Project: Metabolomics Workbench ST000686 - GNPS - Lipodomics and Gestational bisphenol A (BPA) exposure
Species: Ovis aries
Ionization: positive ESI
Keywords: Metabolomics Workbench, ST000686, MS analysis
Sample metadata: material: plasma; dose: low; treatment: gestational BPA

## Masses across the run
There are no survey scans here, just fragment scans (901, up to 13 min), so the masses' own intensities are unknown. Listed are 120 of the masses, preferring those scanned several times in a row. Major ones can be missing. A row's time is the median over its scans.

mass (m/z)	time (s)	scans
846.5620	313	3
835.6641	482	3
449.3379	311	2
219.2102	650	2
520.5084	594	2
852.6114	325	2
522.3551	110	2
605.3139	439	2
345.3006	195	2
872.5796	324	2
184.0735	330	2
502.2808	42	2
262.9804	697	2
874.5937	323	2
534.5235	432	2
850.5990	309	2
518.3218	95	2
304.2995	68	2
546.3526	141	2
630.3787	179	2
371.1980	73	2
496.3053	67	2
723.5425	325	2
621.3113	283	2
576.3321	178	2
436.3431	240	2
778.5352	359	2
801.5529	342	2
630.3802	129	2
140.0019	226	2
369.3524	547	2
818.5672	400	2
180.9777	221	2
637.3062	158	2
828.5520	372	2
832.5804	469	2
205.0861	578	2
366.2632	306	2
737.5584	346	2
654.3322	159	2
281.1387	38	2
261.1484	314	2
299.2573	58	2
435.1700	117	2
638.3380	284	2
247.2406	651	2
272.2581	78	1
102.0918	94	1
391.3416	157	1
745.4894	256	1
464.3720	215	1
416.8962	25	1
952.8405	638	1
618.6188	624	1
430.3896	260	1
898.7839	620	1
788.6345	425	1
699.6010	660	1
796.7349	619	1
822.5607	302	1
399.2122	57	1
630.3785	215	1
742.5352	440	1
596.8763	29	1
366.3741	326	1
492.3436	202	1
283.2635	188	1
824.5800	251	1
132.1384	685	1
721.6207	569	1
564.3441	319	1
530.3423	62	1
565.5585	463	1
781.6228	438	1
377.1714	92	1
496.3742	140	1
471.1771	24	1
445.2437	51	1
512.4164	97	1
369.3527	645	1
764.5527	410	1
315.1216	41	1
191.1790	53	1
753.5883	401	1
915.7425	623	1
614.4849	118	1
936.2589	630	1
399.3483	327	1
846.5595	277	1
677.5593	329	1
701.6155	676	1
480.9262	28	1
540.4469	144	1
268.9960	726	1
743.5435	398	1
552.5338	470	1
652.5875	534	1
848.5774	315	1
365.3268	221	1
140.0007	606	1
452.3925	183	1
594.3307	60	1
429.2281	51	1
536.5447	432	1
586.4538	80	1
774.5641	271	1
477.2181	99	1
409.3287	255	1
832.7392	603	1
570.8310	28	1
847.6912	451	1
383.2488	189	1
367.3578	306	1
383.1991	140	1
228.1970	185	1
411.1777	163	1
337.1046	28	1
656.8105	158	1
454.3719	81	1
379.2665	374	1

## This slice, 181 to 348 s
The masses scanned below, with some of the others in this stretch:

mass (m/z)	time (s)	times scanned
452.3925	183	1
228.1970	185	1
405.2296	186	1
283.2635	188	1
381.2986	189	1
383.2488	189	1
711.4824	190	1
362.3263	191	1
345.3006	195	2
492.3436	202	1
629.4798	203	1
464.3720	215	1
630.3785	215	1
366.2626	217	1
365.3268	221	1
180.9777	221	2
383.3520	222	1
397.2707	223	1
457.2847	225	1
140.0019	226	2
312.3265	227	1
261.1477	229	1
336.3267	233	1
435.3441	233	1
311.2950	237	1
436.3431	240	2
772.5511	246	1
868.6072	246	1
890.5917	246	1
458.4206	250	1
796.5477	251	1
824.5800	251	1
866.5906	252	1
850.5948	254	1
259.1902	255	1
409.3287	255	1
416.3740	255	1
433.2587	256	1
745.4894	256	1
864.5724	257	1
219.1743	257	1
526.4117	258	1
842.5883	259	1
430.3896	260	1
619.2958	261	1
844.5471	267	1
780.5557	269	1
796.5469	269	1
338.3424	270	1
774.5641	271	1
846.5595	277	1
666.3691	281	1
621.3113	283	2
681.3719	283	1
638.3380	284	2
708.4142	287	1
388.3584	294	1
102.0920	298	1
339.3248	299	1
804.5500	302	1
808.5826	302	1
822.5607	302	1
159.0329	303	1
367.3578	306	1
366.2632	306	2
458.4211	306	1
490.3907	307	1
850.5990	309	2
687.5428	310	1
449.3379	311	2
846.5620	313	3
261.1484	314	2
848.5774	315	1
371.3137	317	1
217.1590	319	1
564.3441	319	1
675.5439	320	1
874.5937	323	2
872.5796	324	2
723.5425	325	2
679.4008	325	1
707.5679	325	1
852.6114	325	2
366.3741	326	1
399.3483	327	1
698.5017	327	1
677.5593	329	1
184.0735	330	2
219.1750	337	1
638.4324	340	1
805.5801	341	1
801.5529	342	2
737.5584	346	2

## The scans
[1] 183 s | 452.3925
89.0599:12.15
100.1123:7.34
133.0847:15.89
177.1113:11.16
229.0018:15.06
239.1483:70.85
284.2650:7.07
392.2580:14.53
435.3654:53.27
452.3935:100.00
Tentatively CCCCCCCCCCCCCCOCCOCCOCCOCCOCCO or a related isomer (C24H50O6, [M+NH4]+). Likely class: Organooxygen compounds.
Candidates for C24H50O6 [M+NH4]+, with the chance of each: CCCCCCCCCCCCCCOCCOCCOCCOCCOCCO (43%); CCCCCCCCCCCCC(C)OCCOCCOCCOCCOCCO (in silico) (5%); not listed (52%)
Peaks: 239.1483 C10H23O6+; 435.3654 C24H51O6+ (loss of NH3); 452.3935 C24H54NO6+ precursor

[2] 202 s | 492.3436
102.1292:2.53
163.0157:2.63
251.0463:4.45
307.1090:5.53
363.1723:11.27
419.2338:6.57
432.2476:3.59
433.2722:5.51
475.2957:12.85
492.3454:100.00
Losses from the precursor: C3H9N to 433.2722.

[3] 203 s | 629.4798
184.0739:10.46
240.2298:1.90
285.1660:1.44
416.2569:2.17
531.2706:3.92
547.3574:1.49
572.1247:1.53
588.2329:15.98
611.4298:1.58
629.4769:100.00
Unknown.

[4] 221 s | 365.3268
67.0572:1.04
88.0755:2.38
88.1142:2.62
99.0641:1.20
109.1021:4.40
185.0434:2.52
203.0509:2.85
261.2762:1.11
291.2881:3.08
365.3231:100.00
Low-mass fragments fit 109.1021 C8H13+, 88.0755 C4H10NO+.

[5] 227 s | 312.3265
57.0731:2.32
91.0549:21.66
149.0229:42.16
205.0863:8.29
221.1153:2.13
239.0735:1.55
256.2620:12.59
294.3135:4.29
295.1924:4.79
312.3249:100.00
Best ion formula, uncertain: C20H42NO+.

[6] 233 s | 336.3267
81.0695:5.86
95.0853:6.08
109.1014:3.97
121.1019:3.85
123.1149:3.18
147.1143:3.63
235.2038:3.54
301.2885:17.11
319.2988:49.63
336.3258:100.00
Composition C22H42NO+; not identified further.
Peaks: 81.0695 C6H9+; 95.0853 C7H11+; 109.1014 C8H13+; 121.1019 C9H13+; 301.2885 C22H37+ (loss of H2O + NH3); 319.2988 C22H39O+ (loss of NH3); 336.3258 C22H42NO+ precursor

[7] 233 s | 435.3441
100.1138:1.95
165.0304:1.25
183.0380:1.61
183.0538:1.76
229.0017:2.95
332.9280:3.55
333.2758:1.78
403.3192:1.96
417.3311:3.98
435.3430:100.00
Best ion formula, uncertain: C25H48NaO4+. Another ion of the same compound would help confirm this.

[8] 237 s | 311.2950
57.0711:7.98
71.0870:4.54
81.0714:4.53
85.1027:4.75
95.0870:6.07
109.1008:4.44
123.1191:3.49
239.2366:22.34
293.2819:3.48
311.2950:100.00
Composition C20H39O2+; not identified further. A better scan would help confirm this.
Candidates for C20H40O3 [M+H-H2O]+, with the chance of each: 3-hydroxybutyl hexadecanoate, CCCCCCCCCCCCCCCC(=O)OCCC(C)O (6%); 2-hydroxybutyl hexadecanoate, CCCCCCCCCCCCCCCC(=O)OCC(O)CC (4%); not listed (90%)
Peaks: 57.0711 C4H9+; 109.1008 C8H13+; 239.2366 C16H31O+ (loss of C4H8O); 293.2819 C20H37O+ (loss of H2O); 311.2950 C20H39O2+ precursor

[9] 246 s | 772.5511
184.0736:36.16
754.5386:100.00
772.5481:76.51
A weak lead: PC 34:3;O, C42H78NO9P, [M+H]+. Another ion of the same compound would help confirm this.
Peaks: 184.0736 C5H15NO4P+; 754.5386 C42H77NO8P+ (loss of H2O); 772.5481 C42H79NO9P+ precursor

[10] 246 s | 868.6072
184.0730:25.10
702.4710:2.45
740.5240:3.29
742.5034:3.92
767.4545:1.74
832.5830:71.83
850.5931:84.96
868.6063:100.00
A weak lead: PC 40:5;O2, C48H86NO10P, [M+H]+. Another ion of the same compound would help confirm this.
Peaks: 184.0730 C5H15NO4P+; 742.5034 C40H73NO9P+; 832.5830 C48H83NO8P+ (loss of 2 H2O); 850.5931 C48H85NO9P+ (loss of H2O); 868.6063 C48H87NO10P+ precursor

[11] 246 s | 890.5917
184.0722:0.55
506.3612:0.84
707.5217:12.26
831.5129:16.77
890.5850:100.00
Comes out with scan 10, and the two masses fit one molecule, C48H86NO10P, as [M+H]+ there and [M+Na]+ here. A weak lead: PC 40:5;O2, C48H86NO10P, [M+Na]+.
Peaks: 831.5129 C45H77NaO10P+ (loss of C3H9N); 890.5850 C48H86NNaO10P+ precursor

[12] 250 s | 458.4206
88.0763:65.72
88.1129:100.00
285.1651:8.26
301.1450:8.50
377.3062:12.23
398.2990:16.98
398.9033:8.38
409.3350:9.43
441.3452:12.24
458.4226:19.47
Low-mass fragments fit 88.1129 C5H14N+, 88.0763 C4H10NO+. Ranked ion formulas (unconfirmed): C27H56NO4+ 0.18.

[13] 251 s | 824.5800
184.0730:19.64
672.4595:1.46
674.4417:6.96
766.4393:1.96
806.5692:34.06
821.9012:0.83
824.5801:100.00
A weak lead: PC O-38:6;O2, C46H82NO9P, [M+H]+.
Peaks: 184.0730 C5H15NO4P+; 672.4595 C36H67NO8P+; 674.4417 C35H65NO9P+; 806.5692 C46H81NO8P+ (loss of H2O); 824.5801 C46H83NO9P+ precursor

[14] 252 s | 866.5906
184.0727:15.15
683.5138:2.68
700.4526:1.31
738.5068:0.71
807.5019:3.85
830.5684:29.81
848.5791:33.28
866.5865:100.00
A weak lead: PC 40:6;O2, C48H84NO10P, [M+H]+.
Peaks: 184.0727 C5H15NO4P+; 830.5684 C48H81NO8P+ (loss of 2 H2O); 848.5791 C48H83NO9P+ (loss of H2O); 866.5865 C48H85NO10P+ precursor

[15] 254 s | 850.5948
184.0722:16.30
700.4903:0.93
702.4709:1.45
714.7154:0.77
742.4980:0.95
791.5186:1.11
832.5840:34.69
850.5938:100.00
Likely the lipid PC 40:6;O (C48H84NO9P, [M+H]+). A better scan would help confirm this.
Peaks: 184.0722 C5H15NO4P+; 702.4709 C37H69NO9P+; 832.5840 C48H83NO8P+ (loss of H2O); 850.5938 C48H85NO9P+ precursor

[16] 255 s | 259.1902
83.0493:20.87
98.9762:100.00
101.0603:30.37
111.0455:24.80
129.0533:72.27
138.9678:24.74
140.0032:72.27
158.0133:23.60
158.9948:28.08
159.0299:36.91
C14H27O4+; most likely C14H26O4 as [M+H]+. No structure assigned.

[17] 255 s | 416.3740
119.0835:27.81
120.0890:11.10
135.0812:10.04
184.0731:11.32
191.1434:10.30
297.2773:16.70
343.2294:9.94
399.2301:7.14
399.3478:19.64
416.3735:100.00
Losses from the precursor: NH3 to 399.3478. Low-mass fragments fit 135.0812 C9H11O+.

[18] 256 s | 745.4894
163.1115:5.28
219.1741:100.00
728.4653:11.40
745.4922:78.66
[M+NH4]+ of C44H61N3O6; best candidate, uncertain: CC(C)(C)c1cc(Cn2c(=O)n(Cc3cc(C(C)(C)C)c(O)c(C(C)(C)C)c3)c(=O)n(Cc3cc(C(C)(C)C)c(O)c(C(C)(C)C)c3)c2=O)ccc1O. Likely class: Benzene and substituted derivatives.
Candidates for C44H61N3O6 [M+NH4]+, with the chance of each: CC(C)(C)c1cc(Cn2c(=O)n(Cc3cc(C(C)(C)C)c(O)c(C(C)(C)C)c3)c(=O)n(Cc3cc(C(C)(C)C)c(O)c(C(C)(C)C)c3)c2=O)ccc1O (67%); not listed (33%)
Peaks: 163.1115 C11H15O+; 219.1741 C15H23O+; 728.4653 C44H62N3O6+ (loss of NH3); 745.4922 C44H65N4O6+ precursor

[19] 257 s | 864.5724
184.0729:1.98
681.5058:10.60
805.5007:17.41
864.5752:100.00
Best ion formula, uncertain: C46H84NNaO10P+. Likely class: Glycerophospholipids.
Peaks: 805.5007 C43H75NaO10P+ (loss of C3H9N); 864.5752 C46H84NNaO10P+ precursor

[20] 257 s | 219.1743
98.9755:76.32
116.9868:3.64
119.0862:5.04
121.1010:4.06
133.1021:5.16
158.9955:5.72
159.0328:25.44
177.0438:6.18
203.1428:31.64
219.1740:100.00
Low-mass fragments fit 133.1021 C10H13+, 121.1010 C9H13+, 119.0862 C9H11+.

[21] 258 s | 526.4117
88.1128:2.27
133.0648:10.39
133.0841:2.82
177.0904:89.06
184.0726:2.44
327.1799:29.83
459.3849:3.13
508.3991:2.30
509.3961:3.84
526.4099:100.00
Ion C30H56NO6+; neutral C30H55NO6, RDBE 4; structure open.
Peaks: 133.0648 C9H9O+; 177.0904 C11H13O2+; 327.1799 C17H27O6+; 526.4099 C30H56NO6+ precursor

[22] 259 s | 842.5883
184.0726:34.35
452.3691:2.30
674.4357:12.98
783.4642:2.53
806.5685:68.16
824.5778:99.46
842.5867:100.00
Losses from the precursor: H2O to 824.5778, 2 H2O to 806.5685.

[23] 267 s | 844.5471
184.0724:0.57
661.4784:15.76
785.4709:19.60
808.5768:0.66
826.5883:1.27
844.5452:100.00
Likely the lipid PC 38:6;O (C46H80NO9P, [M+Na]+).
Peaks: 785.4709 C43H71NaO9P+ (loss of C3H9N); 844.5452 C46H80NNaO9P+ precursor

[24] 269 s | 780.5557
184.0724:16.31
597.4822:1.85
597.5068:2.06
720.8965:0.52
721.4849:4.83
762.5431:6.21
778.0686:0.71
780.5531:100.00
Best ion formula, uncertain: C44H79NO8P+. A better scan would help confirm this.
Peaks: 184.0724 C5H15NO4P+; 721.4849 C41H70O8P+ (loss of C3H9N); 762.5431 C44H77NO7P+ (loss of H2O); 780.5531 C44H79NO8P+ precursor

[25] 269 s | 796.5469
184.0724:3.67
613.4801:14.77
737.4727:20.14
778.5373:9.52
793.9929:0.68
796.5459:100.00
A weak lead: PC 34:2;O, C42H80NO9P, [M+Na]+. Another ion of the same compound would help confirm this.
Peaks: 737.4727 C39H71NaO9P+ (loss of C3H9N); 778.5373 C42H78NNaO8P+ (loss of H2O); 796.5459 C42H80NNaO9P+ precursor

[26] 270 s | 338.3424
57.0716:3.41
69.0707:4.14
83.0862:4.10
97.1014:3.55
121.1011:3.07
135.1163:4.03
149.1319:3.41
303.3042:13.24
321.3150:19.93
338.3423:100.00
C22H43NO, seen as [M+H]+: FA 22:1 amide. Double-bond position and branching are not determined. Compound class: fatty acid amide.
Peaks: 69.0707 C5H9+; 83.0862 C6H11+; 97.1014 C7H13+; 121.1011 C9H13+; 135.1163 C10H15+; 149.1319 C11H17+; 303.3042 C22H39+ (loss of H2O + NH3); 321.3150 C22H41O+ (loss of NH3); 338.3423 C22H44NO+ precursor

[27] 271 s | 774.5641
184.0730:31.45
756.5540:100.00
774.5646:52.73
Comes out with scan 25, and the two masses fit one molecule, C42H80NO9P, as [M+Na]+ there and [M+H]+ here. Likely the lipid PC 34:2;O (C42H80NO9P, [M+H]+).
Peaks: 184.0730 C5H15NO4P+; 756.5540 C42H79NO8P+ (loss of H2O); 774.5646 C42H81NO9P+ precursor

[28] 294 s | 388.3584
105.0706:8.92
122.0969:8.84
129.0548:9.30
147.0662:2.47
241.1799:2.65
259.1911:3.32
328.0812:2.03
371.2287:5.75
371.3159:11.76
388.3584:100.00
Low-mass fragments fit 122.0969 C8H12N+, 105.0706 C8H9+.

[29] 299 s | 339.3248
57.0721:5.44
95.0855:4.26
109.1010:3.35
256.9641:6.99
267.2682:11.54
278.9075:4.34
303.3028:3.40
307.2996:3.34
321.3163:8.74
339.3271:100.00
Composition C22H43O2+; not identified further.
Peaks: 95.0855 C7H11+; 109.1010 C8H13+; 267.2682 C18H35O+ (loss of C4H8O); 303.3028 C22H39+ (loss of 2 H2O); 307.2996 C21H39O+ (loss of CH4O); 321.3163 C22H41O+ (loss of H2O); 339.3271 C22H43O2+ precursor

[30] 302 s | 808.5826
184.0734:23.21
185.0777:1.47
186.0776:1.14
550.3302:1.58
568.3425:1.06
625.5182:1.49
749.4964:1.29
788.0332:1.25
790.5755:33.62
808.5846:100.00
Level 3: PC 38:5 | C46H82NO8P | [M+H]+. Sum composition; the individual chains are not resolved.
Peaks: 184.0734 C5H15NO4P+; 550.3302 C30H49NO6P+; 790.5755 C46H81NO7P+ (loss of H2O); 808.5846 C46H83NO8P+ precursor

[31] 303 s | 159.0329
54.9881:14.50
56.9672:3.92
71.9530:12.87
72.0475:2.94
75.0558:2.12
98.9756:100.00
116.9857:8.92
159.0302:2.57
Reads as inorganic or metal-containing ion.

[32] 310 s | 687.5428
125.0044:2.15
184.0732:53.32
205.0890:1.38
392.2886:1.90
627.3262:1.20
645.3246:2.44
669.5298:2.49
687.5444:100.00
Lipid: SM 33:2;O2 (C38H75N2O6P, [M+H]+).
Peaks: 184.0732 C5H15NO4P+; 669.5298 C38H74N2O5P+ (loss of H2O); 687.5444 C38H76N2O6P+ precursor

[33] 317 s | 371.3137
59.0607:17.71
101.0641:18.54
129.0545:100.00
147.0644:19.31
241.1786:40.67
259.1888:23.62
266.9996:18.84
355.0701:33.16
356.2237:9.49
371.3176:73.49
Composition C22H43O4+; not identified further. A better scan would help confirm this.
Peaks: 129.0545 C6H9O3+; 147.0644 C6H11O4+; 241.1786 C14H25O3+; 259.1888 C14H27O4+; 371.3176 C22H43O4+ precursor

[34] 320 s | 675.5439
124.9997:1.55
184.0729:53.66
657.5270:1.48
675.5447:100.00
C37H76N2O6P+; most likely C37H75N2O6P as [M+H]+. No structure assigned. Likely class: Sphingolipids.
Peaks: 184.0729 C5H15NO4P+; 675.5447 C37H76N2O6P+ precursor

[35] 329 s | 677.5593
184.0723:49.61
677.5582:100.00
Fragments are those of a sphingomyelin. Mass fits SM 32:0;O2, C37H77N2O6P, as [M+H]+.
Peaks: 184.0723 C5H15NO4P+; 677.5582 C37H78N2O6P+ precursor

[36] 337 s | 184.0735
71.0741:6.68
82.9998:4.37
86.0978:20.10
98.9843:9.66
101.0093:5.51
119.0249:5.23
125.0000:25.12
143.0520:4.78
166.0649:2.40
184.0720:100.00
Losses from the precursor: C3H9N to 125.0000, H3PO4 to 86.0978.

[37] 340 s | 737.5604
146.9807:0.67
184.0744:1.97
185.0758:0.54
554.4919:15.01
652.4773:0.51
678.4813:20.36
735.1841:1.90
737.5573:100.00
C40H79N2NaO6P+; most likely C40H79N2O6P as [M+Na]+. No structure assigned.
Peaks: 678.4813 C37H70NNaO6P+ (loss of C3H9N); 737.5573 C40H79N2NaO6P+ precursor

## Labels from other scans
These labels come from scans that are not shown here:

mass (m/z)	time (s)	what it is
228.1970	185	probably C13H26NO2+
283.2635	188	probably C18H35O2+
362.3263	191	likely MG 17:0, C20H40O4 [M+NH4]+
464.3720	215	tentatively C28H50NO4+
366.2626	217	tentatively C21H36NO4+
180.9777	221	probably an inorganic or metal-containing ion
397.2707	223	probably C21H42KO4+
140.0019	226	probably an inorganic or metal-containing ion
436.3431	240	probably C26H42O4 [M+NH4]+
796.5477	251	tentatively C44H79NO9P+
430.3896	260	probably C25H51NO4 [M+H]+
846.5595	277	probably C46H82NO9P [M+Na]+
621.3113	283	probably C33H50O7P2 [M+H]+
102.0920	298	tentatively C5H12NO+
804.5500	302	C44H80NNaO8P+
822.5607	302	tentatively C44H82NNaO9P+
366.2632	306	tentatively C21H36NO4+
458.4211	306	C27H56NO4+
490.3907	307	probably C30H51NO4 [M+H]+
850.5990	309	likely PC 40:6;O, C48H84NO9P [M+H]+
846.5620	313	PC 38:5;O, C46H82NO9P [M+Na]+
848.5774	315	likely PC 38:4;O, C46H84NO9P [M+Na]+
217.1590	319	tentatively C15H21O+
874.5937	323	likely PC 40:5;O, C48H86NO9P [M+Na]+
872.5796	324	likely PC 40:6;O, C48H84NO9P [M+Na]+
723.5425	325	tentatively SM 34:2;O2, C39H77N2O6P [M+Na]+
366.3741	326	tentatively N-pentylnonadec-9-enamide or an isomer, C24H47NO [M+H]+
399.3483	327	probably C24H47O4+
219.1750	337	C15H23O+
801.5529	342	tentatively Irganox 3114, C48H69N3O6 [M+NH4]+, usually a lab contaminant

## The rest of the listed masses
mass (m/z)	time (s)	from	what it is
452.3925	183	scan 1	tentatively CCCCCCCCCCCCCCOCCOCCOCCOCCOCCO or an isomer, C24H50O6 [M+NH4]+, usually a lab contaminant
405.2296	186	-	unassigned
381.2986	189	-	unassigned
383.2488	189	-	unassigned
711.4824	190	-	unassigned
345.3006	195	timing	probably [M+H]+ of the molecule that gives 362.3263 (likely MG 17:0)
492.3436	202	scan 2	unassigned
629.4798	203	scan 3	unassigned
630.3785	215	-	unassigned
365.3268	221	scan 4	unassigned
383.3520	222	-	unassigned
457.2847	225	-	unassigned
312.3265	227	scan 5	tentatively C20H42NO+
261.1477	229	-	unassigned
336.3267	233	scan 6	C22H42NO+
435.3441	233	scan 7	tentatively C25H48NaO4+
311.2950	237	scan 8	probably C20H39O2+
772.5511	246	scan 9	tentatively PC 34:3;O, C42H78NO9P [M+H]+
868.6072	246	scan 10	tentatively PC 40:5;O2, C48H86NO10P [M+H]+
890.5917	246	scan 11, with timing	probably [M+Na]+ of the molecule that gives 868.6072 (tentatively PC 40:5;O2)
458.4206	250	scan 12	unassigned
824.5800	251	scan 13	tentatively PC O-38:6;O2, C46H82NO9P [M+H]+
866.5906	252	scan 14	tentatively PC 40:6;O2, C48H84NO10P [M+H]+
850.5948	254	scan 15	likely PC 40:6;O, C48H84NO9P [M+H]+
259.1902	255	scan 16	probably C14H26O4 [M+H]+
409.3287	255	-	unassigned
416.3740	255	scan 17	unassigned
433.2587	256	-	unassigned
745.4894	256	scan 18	tentatively CC(C)(C)c1cc(Cn2c(=O)n(Cc3cc(C(C)(C)C)c(O)c(C(C)(C)C)c3)c(=O)n(Cc3cc(C(C)(C)C)c(O)c(C(C)(C)C)c3)c2=O)ccc1O, C44H61N3O6 [M+NH4]+, usually a lab contaminant
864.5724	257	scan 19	tentatively C46H84NNaO10P+
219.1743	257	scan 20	unassigned
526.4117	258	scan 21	C30H56NO6+
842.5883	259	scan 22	unassigned
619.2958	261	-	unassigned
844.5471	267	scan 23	likely PC 38:6;O, C46H80NO9P [M+Na]+
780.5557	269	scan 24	tentatively C44H79NO8P+
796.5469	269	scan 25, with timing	probably [M+Na]+ of the molecule that gives 774.5641 (likely PC 34:2;O)
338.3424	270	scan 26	putatively FA 22:1 amide, C22H43NO [M+H]+, usually a lab contaminant
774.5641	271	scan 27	likely PC 34:2;O, C42H80NO9P [M+H]+
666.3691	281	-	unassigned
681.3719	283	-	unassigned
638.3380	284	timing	probably [M+NH4]+ of the molecule that gives 621.3113 (C33H50O7P2)
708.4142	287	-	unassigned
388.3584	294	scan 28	unassigned
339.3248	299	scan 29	C22H43O2+
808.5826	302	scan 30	PC 38:5, C46H82NO8P [M+H]+
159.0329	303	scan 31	probably an inorganic or metal-containing ion
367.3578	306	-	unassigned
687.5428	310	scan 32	SM 33:2;O2, C38H75N2O6P [M+H]+
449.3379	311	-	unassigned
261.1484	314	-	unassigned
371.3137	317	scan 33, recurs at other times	probably C22H43O4+ (perhaps background, or a peak's tail)
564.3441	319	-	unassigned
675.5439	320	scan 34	probably C37H75N2O6P [M+H]+
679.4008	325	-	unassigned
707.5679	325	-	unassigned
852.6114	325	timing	probably [M+H]+ of the molecule that gives 874.5937 (likely PC 40:5;O)
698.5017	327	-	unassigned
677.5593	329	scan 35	SM 32:0;O2, C37H77N2O6P [M+H]+
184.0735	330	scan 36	unassigned
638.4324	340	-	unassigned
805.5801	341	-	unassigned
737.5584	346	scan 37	probably C40H79N2O6P [M+Na]+

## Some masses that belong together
- At 191 s, 2 masses probably come from one molecule, likely MG 17:0 (C20H40O4): 362.3263 [M+NH4]+ and 345.3006 [M+H]+.
- At 246 s, 2 masses probably come from one molecule, tentatively PC 40:5;O2 (C48H86NO10P): 868.6072 [M+H]+ and 890.5917 [M+Na]+.
- At 271 s, 2 masses probably come from one molecule, likely PC 34:2;O (C42H80NO9P): 774.5641 [M+H]+ and 796.5469 [M+Na]+.
- At 283 s, 2 masses probably come from one molecule, C33H50O7P2: 621.3113 [M+H]+ and 638.3380 [M+NH4]+.
- At 323 s, 2 masses probably come from one molecule, likely PC 40:5;O (C48H86NO9P): 874.5937 [M+Na]+ and 852.6114 [M+H]+.